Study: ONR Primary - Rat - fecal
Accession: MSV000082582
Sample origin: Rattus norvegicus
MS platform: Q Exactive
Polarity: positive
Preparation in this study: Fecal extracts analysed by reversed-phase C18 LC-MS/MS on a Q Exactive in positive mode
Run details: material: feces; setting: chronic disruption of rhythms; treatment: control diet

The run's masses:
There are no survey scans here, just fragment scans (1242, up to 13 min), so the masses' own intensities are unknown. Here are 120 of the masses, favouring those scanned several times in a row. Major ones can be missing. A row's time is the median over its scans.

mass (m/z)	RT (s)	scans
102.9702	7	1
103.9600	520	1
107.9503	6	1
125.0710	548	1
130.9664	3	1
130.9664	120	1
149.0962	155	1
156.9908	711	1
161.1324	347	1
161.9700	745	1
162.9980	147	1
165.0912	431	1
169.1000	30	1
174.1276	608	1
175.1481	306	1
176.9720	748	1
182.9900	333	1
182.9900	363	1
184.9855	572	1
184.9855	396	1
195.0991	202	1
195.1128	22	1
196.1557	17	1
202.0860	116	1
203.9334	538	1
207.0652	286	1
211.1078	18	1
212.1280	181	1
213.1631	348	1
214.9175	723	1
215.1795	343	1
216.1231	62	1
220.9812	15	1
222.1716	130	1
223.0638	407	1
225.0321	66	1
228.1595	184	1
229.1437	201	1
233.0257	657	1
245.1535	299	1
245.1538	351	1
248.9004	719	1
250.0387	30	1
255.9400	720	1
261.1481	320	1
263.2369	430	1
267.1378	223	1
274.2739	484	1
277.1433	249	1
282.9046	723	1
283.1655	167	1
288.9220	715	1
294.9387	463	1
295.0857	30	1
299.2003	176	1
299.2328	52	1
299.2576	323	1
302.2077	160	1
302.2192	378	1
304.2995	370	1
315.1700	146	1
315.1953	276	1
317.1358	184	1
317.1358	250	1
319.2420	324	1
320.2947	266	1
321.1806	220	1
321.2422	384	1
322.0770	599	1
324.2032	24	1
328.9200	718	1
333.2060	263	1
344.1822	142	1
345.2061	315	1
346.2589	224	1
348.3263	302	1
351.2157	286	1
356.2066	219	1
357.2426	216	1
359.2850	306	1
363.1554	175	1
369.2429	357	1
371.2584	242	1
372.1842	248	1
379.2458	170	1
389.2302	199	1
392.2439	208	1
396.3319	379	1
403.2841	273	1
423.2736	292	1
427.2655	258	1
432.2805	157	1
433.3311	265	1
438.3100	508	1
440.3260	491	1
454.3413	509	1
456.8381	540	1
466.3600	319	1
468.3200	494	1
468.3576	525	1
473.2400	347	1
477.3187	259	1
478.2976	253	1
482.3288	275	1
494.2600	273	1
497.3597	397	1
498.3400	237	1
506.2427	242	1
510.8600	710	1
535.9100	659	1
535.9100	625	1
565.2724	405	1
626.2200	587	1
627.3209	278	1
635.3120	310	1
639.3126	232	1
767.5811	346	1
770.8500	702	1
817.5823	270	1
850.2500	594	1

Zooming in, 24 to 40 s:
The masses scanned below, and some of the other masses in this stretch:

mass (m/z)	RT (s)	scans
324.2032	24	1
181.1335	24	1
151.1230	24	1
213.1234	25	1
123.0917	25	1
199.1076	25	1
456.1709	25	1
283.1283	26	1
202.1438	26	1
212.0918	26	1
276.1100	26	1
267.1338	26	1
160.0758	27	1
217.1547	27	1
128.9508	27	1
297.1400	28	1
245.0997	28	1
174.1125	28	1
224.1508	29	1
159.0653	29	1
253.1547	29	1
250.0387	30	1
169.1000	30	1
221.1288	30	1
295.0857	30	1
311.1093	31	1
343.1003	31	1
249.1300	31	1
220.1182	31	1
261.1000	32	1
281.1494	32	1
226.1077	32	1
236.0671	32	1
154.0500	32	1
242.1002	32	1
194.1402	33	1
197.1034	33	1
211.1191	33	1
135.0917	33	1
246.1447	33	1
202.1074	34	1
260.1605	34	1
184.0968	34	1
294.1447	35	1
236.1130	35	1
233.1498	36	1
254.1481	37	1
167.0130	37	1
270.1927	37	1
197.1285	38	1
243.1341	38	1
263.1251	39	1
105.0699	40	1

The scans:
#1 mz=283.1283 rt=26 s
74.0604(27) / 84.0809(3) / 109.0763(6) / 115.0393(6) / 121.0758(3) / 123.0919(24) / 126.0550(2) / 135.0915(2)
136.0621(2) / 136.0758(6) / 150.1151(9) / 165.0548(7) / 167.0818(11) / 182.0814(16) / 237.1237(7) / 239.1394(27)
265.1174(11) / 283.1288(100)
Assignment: Likely Thr-Tyr, CC(O)C(N)C(=O)NC(Cc1ccc(O)cc1)C(=O)O or a close isomer (C13H18N2O5, [M+H]+). Estimated probability 0.74. Class: Carboxylic acids and derivatives.
Peak assignments:
74.0604 C3H8NO+
84.0809 C5H10N+ (C8H9NO5 lost)
109.0763 C6H9N2+ (C7H10O5 lost)
115.0393 C5H7O3+ (C8H12N2O2 lost)
121.0758 C7H9N2+ (C6H10O5 lost)
123.0919 C7H11N2+ (C6H8O5 lost)
126.0550 C6H8NO2+ (C7H11NO3 lost)
135.0915 C8H11N2+ (C5H8O5 lost)
136.0758 C8H10NO+ (C5H9NO4 lost)
150.1151 C9H14N2+•
165.0548 C9H9O3+ (C4H10N2O2 lost)
167.0818 C8H11N2O2+ (C5H8O3 lost)
182.0814 C9H12NO3+ (C4H7NO2 lost)
237.1237 C12H17N2O3+ (CH2O2 lost)
239.1394 C12H19N2O3+ (CO2 lost)
265.1174 C13H17N2O4+ (H2O lost)
283.1288 precursor

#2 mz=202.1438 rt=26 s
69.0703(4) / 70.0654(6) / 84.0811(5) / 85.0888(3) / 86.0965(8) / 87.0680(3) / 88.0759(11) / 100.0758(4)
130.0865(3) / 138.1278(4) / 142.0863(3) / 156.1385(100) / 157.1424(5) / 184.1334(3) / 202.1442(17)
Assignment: C10H20NO3+; most likely C10H19NO3 as [M+H]+. No structure assigned. Estimated probability 0.99. Class: Carboxylic acids and derivatives.
Peak assignments:
69.0703 C5H9+ (C5H11NO3 lost)
70.0654 C4H8N+ (C6H12O3 lost)
84.0811 C5H10N+ (C5H10O3 lost)
86.0965 C5H12N+ (C5H8O3 lost)
88.0759 C4H10NO+ (C6H10O2 lost)
156.1385 C9H18NO+ (CH2O2 lost)
202.1442 precursor
Possible structures for C10H19NO3 [M+H]+ (probability):
CC(=O)C(C)NC(CC(C)C)C(=O)O (in silico): 0.08
CCC(C)C(NC(C)C(C)=O)C(=O)O (in silico): 0.07
not listed: 0.85

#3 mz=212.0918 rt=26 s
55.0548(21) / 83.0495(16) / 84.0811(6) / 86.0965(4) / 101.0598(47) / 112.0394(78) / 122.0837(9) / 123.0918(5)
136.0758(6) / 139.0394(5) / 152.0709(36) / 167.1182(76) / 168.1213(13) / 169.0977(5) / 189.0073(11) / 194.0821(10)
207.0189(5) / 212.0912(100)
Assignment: C10H14NO4+; most likely C10H13NO4 as [M+H]+. No structure assigned. Estimated probability 0.82.
Peak assignments:
55.0548 C4H7+ (C6H7NO4 lost)
83.0495 C5H7O+ (C5H7NO3 lost)
84.0811 C5H10N+ (C5H4O4 lost)
101.0598 C5H9O2+ (C5H5NO2 lost)
112.0394 C5H6NO2+ (C5H8O2 lost)
136.0758 C8H10NO+ (C2H4O3 lost)
139.0394 C7H7O3+ (C3H7NO lost)
152.0709 C8H10NO2+ (C2H4O2 lost)
194.0821 C10H12NO3+ (H2O lost)
212.0912 precursor

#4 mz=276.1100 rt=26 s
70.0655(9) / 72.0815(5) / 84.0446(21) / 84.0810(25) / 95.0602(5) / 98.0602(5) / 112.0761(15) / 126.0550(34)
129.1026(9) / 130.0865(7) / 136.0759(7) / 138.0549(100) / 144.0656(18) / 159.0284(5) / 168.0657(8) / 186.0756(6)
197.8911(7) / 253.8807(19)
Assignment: Low-mass fragments fit 144.0656 C6H10NO3+, 136.0759 C8H10NO+, 130.0865 C6H12NO2+, 129.1026 C6H13N2O+, 126.0550 C6H8NO2+, 112.0761 C6H10NO+, 84.0810 C5H10N+, 84.0446 C4H6NO+, 70.0655 C4H8N+. Tentative formulas, best first: C12H14N5O3+ 0.14. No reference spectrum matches.

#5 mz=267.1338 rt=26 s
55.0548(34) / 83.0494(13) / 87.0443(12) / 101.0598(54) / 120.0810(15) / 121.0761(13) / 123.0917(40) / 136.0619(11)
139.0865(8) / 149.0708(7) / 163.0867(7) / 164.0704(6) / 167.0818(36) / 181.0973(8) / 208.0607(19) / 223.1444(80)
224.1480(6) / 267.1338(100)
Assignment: Best ion formula, uncertain: C13H19N2O4+. This ion alone may not settle the call. Estimated probability 0.89.
Peak assignments:
55.0548 C4H7+
83.0494 C5H7O+ (C8H12N2O3 lost)
87.0443 C4H7O2+ (C9H12N2O2 lost)
101.0598 C5H9O2+ (C8H10N2O2 lost)
120.0810 C8H10N+ (C5H9NO4 lost)
121.0761 C7H9N2+ (C6H10O4 lost)
123.0917 C7H11N2+ (C6H8O4 lost)
139.0865 C7H11N2O+ (C6H8O3 lost)
149.0708 C8H9N2O+ (C5H10O3 lost)
163.0867 C9H11N2O+ (C4H8O3 lost)
164.0704 C9H10NO2+ (C4H9NO2 lost)
167.0818 C8H11N2O2+ (C5H8O2 lost)
181.0973 C9H13N2O2+ (C4H6O2 lost)
208.0607 C10H10NO4+ (C3H9N lost)
223.1444 C12H19N2O2+ (CO2 lost)
267.1338 precursor

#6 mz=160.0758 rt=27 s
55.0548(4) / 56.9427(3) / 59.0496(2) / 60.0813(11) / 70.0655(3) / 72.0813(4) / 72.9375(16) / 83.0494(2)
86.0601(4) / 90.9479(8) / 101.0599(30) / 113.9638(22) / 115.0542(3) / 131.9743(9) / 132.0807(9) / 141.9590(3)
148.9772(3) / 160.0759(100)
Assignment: Best ion formula, uncertain: C10H10NO+.

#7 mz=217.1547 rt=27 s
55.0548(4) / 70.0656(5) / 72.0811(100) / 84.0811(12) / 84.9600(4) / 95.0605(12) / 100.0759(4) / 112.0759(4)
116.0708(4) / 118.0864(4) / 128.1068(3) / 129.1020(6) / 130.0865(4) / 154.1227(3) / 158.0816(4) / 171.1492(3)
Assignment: C10H21N2O3+; most likely C10H20N2O3 as [M+H]+. No structure assigned. Estimated probability 0.94. Class: Carboxylic acids and derivatives.
Peak assignments:
70.0656 C4H8N+ (C6H13NO3 lost)
72.0811 C4H10N+ (C6H11NO3 lost)
84.0811 C5H10N+ (C5H11NO3 lost)
95.0605 C5H7N2+
116.0708 C5H10NO2+ (C5H11NO lost)
129.1020 C6H13N2O+ (C4H8O2 lost)
130.0865 C6H12NO2+ (C4H9NO lost)
Possible structures for C10H20N2O3 [M+H]+ (probability):
Valylvaline, CC(C)C(N)C(=O)NC(C(=O)O)C(C)C: 0.18
2-(2-aminopentanoylamino)-3-methylbutanoic acid, CCCC(N)C(=O)NC(C(=O)O)C(C)C: 0.04
not listed: 0.78

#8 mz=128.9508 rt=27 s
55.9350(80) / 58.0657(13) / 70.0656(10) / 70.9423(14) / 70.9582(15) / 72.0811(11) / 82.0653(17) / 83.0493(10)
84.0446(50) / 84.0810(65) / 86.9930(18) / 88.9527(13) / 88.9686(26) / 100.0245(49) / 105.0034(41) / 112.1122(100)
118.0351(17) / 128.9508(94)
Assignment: No confident formula. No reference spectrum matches.

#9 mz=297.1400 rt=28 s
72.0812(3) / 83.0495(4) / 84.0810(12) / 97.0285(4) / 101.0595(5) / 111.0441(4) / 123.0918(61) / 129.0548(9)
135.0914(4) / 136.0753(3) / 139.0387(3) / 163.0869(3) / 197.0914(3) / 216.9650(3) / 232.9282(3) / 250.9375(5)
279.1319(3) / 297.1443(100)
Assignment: Low-mass fragments fit 135.0914 C8H11N2+, 123.0918 C7H11N2+, 97.0285 C5H5O2+, 84.0810 C5H10N+, 83.0495 C5H7O+. No confident formula. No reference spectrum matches.

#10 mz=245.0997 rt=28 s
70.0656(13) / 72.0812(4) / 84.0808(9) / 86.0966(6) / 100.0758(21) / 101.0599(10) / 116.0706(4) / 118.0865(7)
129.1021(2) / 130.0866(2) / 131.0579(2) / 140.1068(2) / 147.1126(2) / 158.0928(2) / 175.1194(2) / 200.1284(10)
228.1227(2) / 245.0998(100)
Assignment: Low-mass fragments fit 116.0706 C5H10NO2+, 101.0599 C5H9O2+, 100.0758 C5H10NO+, 86.0966 C5H12N+, 84.0808 C5H10N+, 72.0812 C4H10N+, 70.0656 C4H8N+. No confident formula. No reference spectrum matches.

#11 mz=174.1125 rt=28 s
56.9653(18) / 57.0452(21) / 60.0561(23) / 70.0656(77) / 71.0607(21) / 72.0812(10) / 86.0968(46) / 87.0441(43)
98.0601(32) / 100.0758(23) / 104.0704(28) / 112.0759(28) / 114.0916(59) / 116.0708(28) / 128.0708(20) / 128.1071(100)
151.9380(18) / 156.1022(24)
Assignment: C8H16NO3+; most likely C8H15NO3 as [M+H]+. No structure assigned. Estimated probability 0.91.
Peak assignments:
70.0656 C4H8N+ (C4H8O3 lost)
72.0812 C4H10N+ (C4H6O3 lost)
86.0968 C5H12N+ (C3H4O3 lost)
87.0441 C4H7O2+ (C4H9NO lost)
98.0601 C5H8NO+ (C3H8O2 lost)
100.0758 C5H10NO+ (C3H6O2 lost)
104.0704 C4H10NO2+ (C4H6O lost)
112.0759 C6H10NO+ (C2H6O2 lost)
114.0916 C6H12NO+ (C2H4O2 lost)
116.0708 C5H10NO2+ (C3H6O lost)
128.0708 C6H10NO2+ (C2H6O lost)
128.1071 C7H14NO+ (CH2O2 lost)
156.1022 C8H14NO2+ (H2O lost)
Possible structures for C8H15NO3 [M+H]+ (probability):
CC(=O)CC(C)NC(C)C(=O)O: 0.25
N-acetyl-l-leucine, CC(=O)NC(CC(C)C)C(=O)O: 0.10
not listed: 0.65

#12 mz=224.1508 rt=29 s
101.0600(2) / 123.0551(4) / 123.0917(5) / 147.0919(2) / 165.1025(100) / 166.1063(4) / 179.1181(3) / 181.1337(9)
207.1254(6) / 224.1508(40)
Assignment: C10H18N5O+; most likely C10H17N5O as [M+H]+. No structure assigned. Estimated probability 0.72.
Peak assignments:
123.0551 C6H7N2O+ (C4H11N3 lost)
123.0917 C7H11N2+ (C3H7N3O lost)
165.1025 C9H13N2O+ (CH5N3 lost)
224.1508 precursor

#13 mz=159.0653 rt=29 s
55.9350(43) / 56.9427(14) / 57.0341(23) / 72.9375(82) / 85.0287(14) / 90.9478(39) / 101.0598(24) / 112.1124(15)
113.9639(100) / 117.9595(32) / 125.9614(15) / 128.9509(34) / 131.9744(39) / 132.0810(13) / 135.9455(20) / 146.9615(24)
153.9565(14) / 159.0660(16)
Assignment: Low-mass fragments fit 101.0598 C5H9O2+, 85.0287 C4H5O2+, 57.0341 C3H5O+. No confident formula. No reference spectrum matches.

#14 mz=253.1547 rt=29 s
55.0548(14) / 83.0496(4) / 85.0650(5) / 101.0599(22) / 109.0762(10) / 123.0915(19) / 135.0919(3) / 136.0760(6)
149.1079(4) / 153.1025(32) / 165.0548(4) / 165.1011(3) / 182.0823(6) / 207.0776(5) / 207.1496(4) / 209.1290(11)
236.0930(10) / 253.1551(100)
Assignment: Composition C13H21N2O3+; not identified further. This scan alone may not settle the call. Estimated probability 0.94.
Peak assignments:
55.0548 C4H7+ (C9H14N2O3 lost)
83.0496 C5H7O+ (C8H14N2O2 lost)
85.0650 C5H9O+ (C8H12N2O2 lost)
101.0599 C5H9O2+ (C8H12N2O lost)
109.0762 C6H9N2+ (C7H12O3 lost)
123.0915 C7H11N2+ (C6H10O3 lost)
135.0919 C8H11N2+ (C5H10O3 lost)
136.0760 C8H10NO+ (C5H11NO2 lost)
149.1079 C9H13N2+ (C4H8O3 lost)
153.1025 C8H13N2O+ (C5H8O2 lost)
165.0548 C9H9O3+ (C4H12N2 lost)
182.0823 C9H12NO3+ (C4H9N lost)
207.1496 C12H19N2O+ (CH2O2 lost)
209.1290 C11H17N2O2+ (C2H4O lost)
253.1551 precursor

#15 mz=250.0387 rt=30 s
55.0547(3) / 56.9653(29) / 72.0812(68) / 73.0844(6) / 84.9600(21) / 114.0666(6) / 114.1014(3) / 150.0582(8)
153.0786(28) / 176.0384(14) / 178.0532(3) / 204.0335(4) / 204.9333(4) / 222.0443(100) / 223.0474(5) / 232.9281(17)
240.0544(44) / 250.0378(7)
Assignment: Neutral losses: CO to 222.0443, C2H2O3 to 176.0384. Low-mass fragments fit 72.0812 C4H10N+. No confident formula. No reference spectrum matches.

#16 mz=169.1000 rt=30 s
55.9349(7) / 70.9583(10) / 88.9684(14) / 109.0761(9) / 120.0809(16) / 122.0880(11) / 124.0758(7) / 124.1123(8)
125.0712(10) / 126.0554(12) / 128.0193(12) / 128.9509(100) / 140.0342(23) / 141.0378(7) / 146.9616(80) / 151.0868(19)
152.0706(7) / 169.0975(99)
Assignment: C8H13N2O2+; most likely C8H12N2O2 as [M+H]+. No structure assigned. Some main peaks are unassigned, so the spectrum may be mixed.

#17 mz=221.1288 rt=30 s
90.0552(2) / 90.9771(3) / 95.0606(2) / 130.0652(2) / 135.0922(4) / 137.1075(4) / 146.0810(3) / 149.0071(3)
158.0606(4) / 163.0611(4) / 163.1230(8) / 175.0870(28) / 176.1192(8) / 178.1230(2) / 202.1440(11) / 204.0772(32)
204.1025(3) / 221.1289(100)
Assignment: Best ion formula, uncertain: C12H17N2O2+. This scan alone may not settle the call.

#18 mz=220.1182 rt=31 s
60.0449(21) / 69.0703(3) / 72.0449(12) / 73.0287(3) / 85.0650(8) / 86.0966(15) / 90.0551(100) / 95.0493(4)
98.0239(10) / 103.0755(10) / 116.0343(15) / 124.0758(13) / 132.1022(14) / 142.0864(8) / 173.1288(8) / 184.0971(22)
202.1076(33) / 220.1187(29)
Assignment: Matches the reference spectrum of pantothenic acid. Formula C9H17NO5, ion [M+H]+, structure CC(C)(CO)C(O)C(=O)NCCC(=O)O. Belongs to Organic oxygen compounds / Organooxygen compounds.
Peak assignments:
69.0703 C5H9+ (C4H9NO5 lost)
72.0449 C3H6NO+ (C6H12O4 lost)
73.0287 C3H5O2+ (C6H13NO3 lost)
85.0650 C5H9O+ (C4H9NO4 lost)
86.0966 C5H12N+ (C4H6O5 lost)
90.0551 C3H8NO2+ (C6H10O3 lost)
95.0493 C6H7O+
98.0239 C4H4NO2+
103.0755 C5H11O2+ from *C(O)C(C)(C)CO
116.0343 C4H6NO3+ from *C(=O)NCCC(=O)O
124.0758 C7H10NO+
142.0864 C7H12NO2+ (C2H6O3 lost)
184.0971 C9H14NO3+ (2 H2O lost)
202.1076 C9H16NO4+ (H2O lost)
220.1187 precursor

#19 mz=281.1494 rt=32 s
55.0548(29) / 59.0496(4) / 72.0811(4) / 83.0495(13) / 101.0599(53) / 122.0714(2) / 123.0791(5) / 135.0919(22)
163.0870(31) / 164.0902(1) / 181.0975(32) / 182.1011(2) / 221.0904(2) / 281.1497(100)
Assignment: Composition C14H21N2O4+; not identified further. This ion alone may not settle the call. Estimated probability 0.92.
Peak assignments:
55.0548 C4H7+
59.0496 C3H7O+
72.0811 C4H10N+
83.0495 C5H7O+ (C9H14N2O3 lost)
101.0599 C5H9O2+ (C9H12N2O2 lost)
135.0919 C8H11N2+ (C6H10O4 lost)
163.0870 C9H11N2O+ (C5H10O3 lost)
181.0975 C9H13N2O2+ (C5H8O2 lost)
281.1497 precursor

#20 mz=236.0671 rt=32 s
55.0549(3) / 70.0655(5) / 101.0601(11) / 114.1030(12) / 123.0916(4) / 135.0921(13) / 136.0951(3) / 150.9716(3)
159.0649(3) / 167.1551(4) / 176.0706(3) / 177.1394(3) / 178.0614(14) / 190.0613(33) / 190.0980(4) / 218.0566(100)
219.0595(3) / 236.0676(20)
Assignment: C10H10N3O4+; most likely C10H9N3O4 as [M+H]+. No structure assigned. Estimated probability 0.92.
Peak assignments:
178.0614 C8H8N3O2+ (C2H2O2 lost)
190.0613 C9H8N3O2+ (CH2O2 lost)
218.0566 C10H8N3O3+ (H2O lost)
236.0676 precursor

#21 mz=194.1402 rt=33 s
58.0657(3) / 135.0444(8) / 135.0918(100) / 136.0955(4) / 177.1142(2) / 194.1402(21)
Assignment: C9H16N5+; most likely C9H15N5 as [M+H]+. No structure assigned. Estimated probability 0.92.
Peak assignments:
135.0918 C8H11N2+ (CH5N3 lost)
194.1402 precursor

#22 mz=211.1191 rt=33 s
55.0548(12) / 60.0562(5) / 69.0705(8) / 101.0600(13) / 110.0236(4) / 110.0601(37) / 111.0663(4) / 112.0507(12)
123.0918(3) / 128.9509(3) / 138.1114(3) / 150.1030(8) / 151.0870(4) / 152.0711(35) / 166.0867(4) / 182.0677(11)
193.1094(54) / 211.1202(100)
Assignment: Composition C9H15N4O2+; not identified further. Estimated probability 0.92.
Peak assignments:
55.0548 C4H7+ (C5H8N4O2 lost)
69.0705 C5H9+ (C4H6N4O2 lost)
101.0600 C5H9O2+ (C4H6N4 lost)
110.0236 C5H4NO2+ (C4H11N3 lost)
110.0601 C6H8NO+ (C3H7N3O lost)
112.0507 C4H6N3O+ (C5H9NO lost)
123.0918 C7H11N2+ (C2H4N2O2 lost)
150.1030 C8H12N3+ (CH3NO2 lost)
151.0870 C8H11N2O+ (CH4N2O lost)
152.0711 C8H10NO2+ (CH5N3 lost)
193.1094 C9H13N4O+ (H2O lost)
211.1202 precursor

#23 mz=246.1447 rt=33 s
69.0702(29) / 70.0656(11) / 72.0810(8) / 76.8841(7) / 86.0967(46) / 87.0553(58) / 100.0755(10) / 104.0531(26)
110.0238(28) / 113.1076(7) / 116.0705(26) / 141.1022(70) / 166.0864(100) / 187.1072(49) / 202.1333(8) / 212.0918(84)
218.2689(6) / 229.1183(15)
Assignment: C10H20N3O4+; most likely C10H19N3O4 as [M+H]+. No structure assigned. Estimated probability 0.97. Class: Carboxylic acids and derivatives.
Peak assignments:
69.0702 C5H9+ (C5H11N3O4 lost)
70.0656 C4H8N+ (C6H12N2O4 lost)
72.0810 C4H10N+ (C6H10N2O4 lost)
86.0967 C5H12N+ (C5H8N2O4 lost)
87.0553 C3H7N2O+ (C7H13NO3 lost)
100.0755 C5H10NO+ (C5H10N2O3 lost)
110.0238 C5H4NO2+
113.1076 C6H13N2+ (C4H7NO4 lost)
116.0705 C5H10NO2+ (C5H10N2O2 lost)
141.1022 C7H13N2O+ (C3H7NO3 lost)
166.0864 C9H12NO2+
187.1072 C8H15N2O3+ (C2H5NO lost)
229.1183 C10H17N2O4+ (NH3 lost)
Possible structures for C10H19N3O4 [M+H]+ (probability):
Asparaginyl-Isoleucine, CCC(C)C(NC(=O)C(N)CC(N)=O)C(=O)O: 0.11
Asn-Leu, CC(C)CC(NC(=O)C(N)CC(N)=O)C(=O)O: 0.05
not listed: 0.84

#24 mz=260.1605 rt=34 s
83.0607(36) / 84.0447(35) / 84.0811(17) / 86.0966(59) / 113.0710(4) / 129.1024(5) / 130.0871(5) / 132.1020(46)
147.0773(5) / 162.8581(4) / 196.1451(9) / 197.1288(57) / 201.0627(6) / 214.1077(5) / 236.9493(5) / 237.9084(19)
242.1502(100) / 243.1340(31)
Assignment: C11H22N3O4+; most likely C11H21N3O4 as [M+H]+. No structure assigned. Estimated probability 0.96. Class: Carboxylic acids and derivatives.
Peak assignments:
83.0607 C4H7N2+ (C7H15NO4 lost)
84.0447 C4H6NO+ (C7H16N2O3 lost)
84.0811 C5H10N+ (C6H12N2O4 lost)
86.0966 C5H12N+ (C6H10N2O4 lost)
113.0710 C5H9N2O+ (C6H13NO3 lost)
129.1024 C6H13N2O+ (C5H9NO3 lost)
130.0871 C6H12NO2+ (C5H10N2O2 lost)
132.1020 C6H14NO2+ (C5H8N2O2 lost)
147.0773 C5H11N2O3+ (C6H11NO lost)
196.1451 C10H18N3O+ (CH2O2 + H2O lost)
197.1288 C10H17N2O2+ (CH5NO2 lost)
214.1077 C10H16NO4+ (CH6N2 lost)
242.1502 C11H20N3O3+ (H2O lost)
243.1340 C11H19N2O4+ (NH3 lost)
Possible structures for C11H21N3O4 [M+H]+ (probability):
Gln-Ile, CCC(C)C(NC(=O)C(N)CCC(N)=O)C(=O)O: 0.10
Gln-Leu, CC(C)CC(NC(=O)C(N)CCC(N)=O)C(=O)O: 0.06
not listed: 0.84

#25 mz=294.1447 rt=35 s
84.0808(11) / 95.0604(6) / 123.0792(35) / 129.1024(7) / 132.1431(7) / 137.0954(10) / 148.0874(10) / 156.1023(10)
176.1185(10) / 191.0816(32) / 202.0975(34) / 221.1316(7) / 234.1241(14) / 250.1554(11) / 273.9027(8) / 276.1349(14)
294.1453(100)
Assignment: Best ion formula, uncertain: C14H20N3O4+. This ion alone may not settle the call. Estimated probability 0.70.
Peak assignments:
84.0808 C5H10N+
95.0604 C5H7N2+ (C9H13NO4 lost)
123.0792 C6H9N3+•
129.1024 C6H13N2O+ (C8H7NO3 lost)
137.0954 C9H13O+ (C5H7N3O3 lost)
148.0874 C8H10N3+ (C6H10O4 lost)
156.1023 C8H14NO2+ (C6H6N2O2 lost)
176.1185 C10H14N3+ (C4H6O4 lost)
191.0816 C10H11N2O2+ (C4H9NO2 lost)
202.0975 C11H12N3O+ (C3H8O3 lost)
234.1241 C12H16N3O2+ (C2H4O2 lost)
250.1554 C13H20N3O2+ (CO2 lost)
276.1349 C14H18N3O3+ (H2O lost)
294.1453 precursor

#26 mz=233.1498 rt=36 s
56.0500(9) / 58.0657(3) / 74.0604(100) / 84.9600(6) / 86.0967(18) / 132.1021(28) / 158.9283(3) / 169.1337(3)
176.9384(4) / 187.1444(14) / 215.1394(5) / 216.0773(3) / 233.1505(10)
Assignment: C10H21N2O4+; most likely C10H20N2O4 as [M+H]+. No structure assigned. Estimated probability 0.99. Class: Carboxylic acids and derivatives.
Peak assignments:
56.0500 C3H6N+ (C7H15NO4 lost)
74.0604 C3H8NO+ (C7H13NO3 lost)
86.0967 C5H12N+ (C5H9NO4 lost)
132.1021 C6H14NO2+ (C4H7NO2 lost)
187.1444 C9H19N2O2+ (CH2O2 lost)
215.1394 C10H19N2O3+ (H2O lost)
233.1505 precursor

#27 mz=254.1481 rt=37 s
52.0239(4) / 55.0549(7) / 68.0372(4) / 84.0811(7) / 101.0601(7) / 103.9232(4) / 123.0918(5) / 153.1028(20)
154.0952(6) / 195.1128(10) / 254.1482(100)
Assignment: Low-mass fragments fit 123.0918 C7H11N2+, 101.0601 C5H9O2+, 84.0811 C5H10N+, 55.0549 C4H7+. No confident formula. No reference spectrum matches.

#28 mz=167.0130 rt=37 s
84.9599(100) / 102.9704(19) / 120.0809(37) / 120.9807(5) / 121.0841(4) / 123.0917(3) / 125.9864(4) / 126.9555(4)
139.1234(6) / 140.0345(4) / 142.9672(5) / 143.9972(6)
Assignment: Likely calcium adduct ion: CaC5H7N2O2+. Estimated probability 0.86.

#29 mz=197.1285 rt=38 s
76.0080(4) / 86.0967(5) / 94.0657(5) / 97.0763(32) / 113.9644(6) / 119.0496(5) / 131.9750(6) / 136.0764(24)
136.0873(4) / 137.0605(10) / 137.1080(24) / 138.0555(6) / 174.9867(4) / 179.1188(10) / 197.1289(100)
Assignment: Composition C10H17N2O2+; not identified further. Estimated probability 0.97.
Peak assignments:
86.0967 C5H12N+ (C5H5NO2 lost)
94.0657 C6H8N+ (C4H9NO2 lost)
97.0763 C5H9N2+ (C5H8O2 lost)
119.0496 C8H7O+
136.0764 C8H10NO+ (C2H7NO lost)
137.0605 C8H9O2+ (C2H8N2 lost)
137.1080 C8H13N2+ (C2H4O2 lost)
138.0555 C7H8NO2+ (C3H9N lost)
179.1188 C10H15N2O+ (H2O lost)
197.1289 precursor

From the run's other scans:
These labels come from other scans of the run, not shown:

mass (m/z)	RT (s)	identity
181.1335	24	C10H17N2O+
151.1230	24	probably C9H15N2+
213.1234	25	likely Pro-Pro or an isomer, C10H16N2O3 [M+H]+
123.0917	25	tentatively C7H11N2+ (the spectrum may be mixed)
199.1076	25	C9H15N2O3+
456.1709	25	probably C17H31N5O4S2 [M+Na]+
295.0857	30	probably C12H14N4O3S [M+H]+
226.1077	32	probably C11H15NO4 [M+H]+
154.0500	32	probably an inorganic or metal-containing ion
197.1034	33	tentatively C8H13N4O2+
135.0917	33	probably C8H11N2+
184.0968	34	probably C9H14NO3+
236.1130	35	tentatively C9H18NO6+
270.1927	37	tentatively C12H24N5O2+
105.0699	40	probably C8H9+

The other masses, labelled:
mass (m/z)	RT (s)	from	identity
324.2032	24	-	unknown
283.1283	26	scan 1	likely Thr-Tyr or an isomer, C13H18N2O5 [M+H]+
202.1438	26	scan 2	probably C10H19NO3 [M+H]+
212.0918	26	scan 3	probably C10H13NO4 [M+H]+
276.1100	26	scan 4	unknown
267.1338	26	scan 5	tentatively C13H19N2O4+
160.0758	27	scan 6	tentatively C10H10NO+
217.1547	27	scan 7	probably C10H20N2O3 [M+H]+
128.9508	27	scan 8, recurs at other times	unknown (perhaps background, or a peak's tail)
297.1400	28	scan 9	unknown
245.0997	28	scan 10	unknown
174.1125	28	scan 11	probably C8H15NO3 [M+H]+
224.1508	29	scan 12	probably C10H17N5O [M+H]+
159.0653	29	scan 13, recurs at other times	unknown (perhaps background, or a peak's tail)
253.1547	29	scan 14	probably C13H21N2O3+
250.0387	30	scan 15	unknown
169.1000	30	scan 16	probably C8H12N2O2 [M+H]+ (the spectrum may be mixed)
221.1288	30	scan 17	tentatively C12H17N2O2+
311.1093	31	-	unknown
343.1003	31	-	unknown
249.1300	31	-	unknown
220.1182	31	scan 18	putatively pantothenic acid, C9H17NO5 [M+H]+
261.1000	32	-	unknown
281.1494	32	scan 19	probably C14H21N2O4+
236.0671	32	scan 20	probably C10H9N3O4 [M+H]+
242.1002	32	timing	probably [M+Na]+ of the molecule that gives 220.1182 (putatively pantothenic acid)
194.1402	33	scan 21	probably C9H15N5 [M+H]+
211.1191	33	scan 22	C9H15N4O2+
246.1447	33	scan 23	probably C10H19N3O4 [M+H]+
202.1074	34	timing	probably [M+H-H2O]+ of the molecule that gives 220.1182 (putatively pantothenic acid)
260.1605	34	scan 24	probably C11H21N3O4 [M+H]+
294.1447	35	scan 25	tentatively C14H20N3O4+
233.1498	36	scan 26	probably C10H20N2O4 [M+H]+
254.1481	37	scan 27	unknown
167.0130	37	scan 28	probably a calcium adduct ion
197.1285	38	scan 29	C10H17N2O2+
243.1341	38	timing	probably [M+H-NH3]+ of the molecule that gives 260.1605 (C11H21N3O4)
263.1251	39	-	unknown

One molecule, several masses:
- At 31 s, 3 masses probably come from one molecule, putatively pantothenic acid (C9H17NO5): 220.1182 [M+H]+, 242.1002 [M+Na]+ and 202.1074 [M+H-H2O]+.
- At 34 s, 2 masses probably come from one molecule, C11H21N3O4: 260.1605 [M+H]+ and 243.1341 [M+H-NH3]+.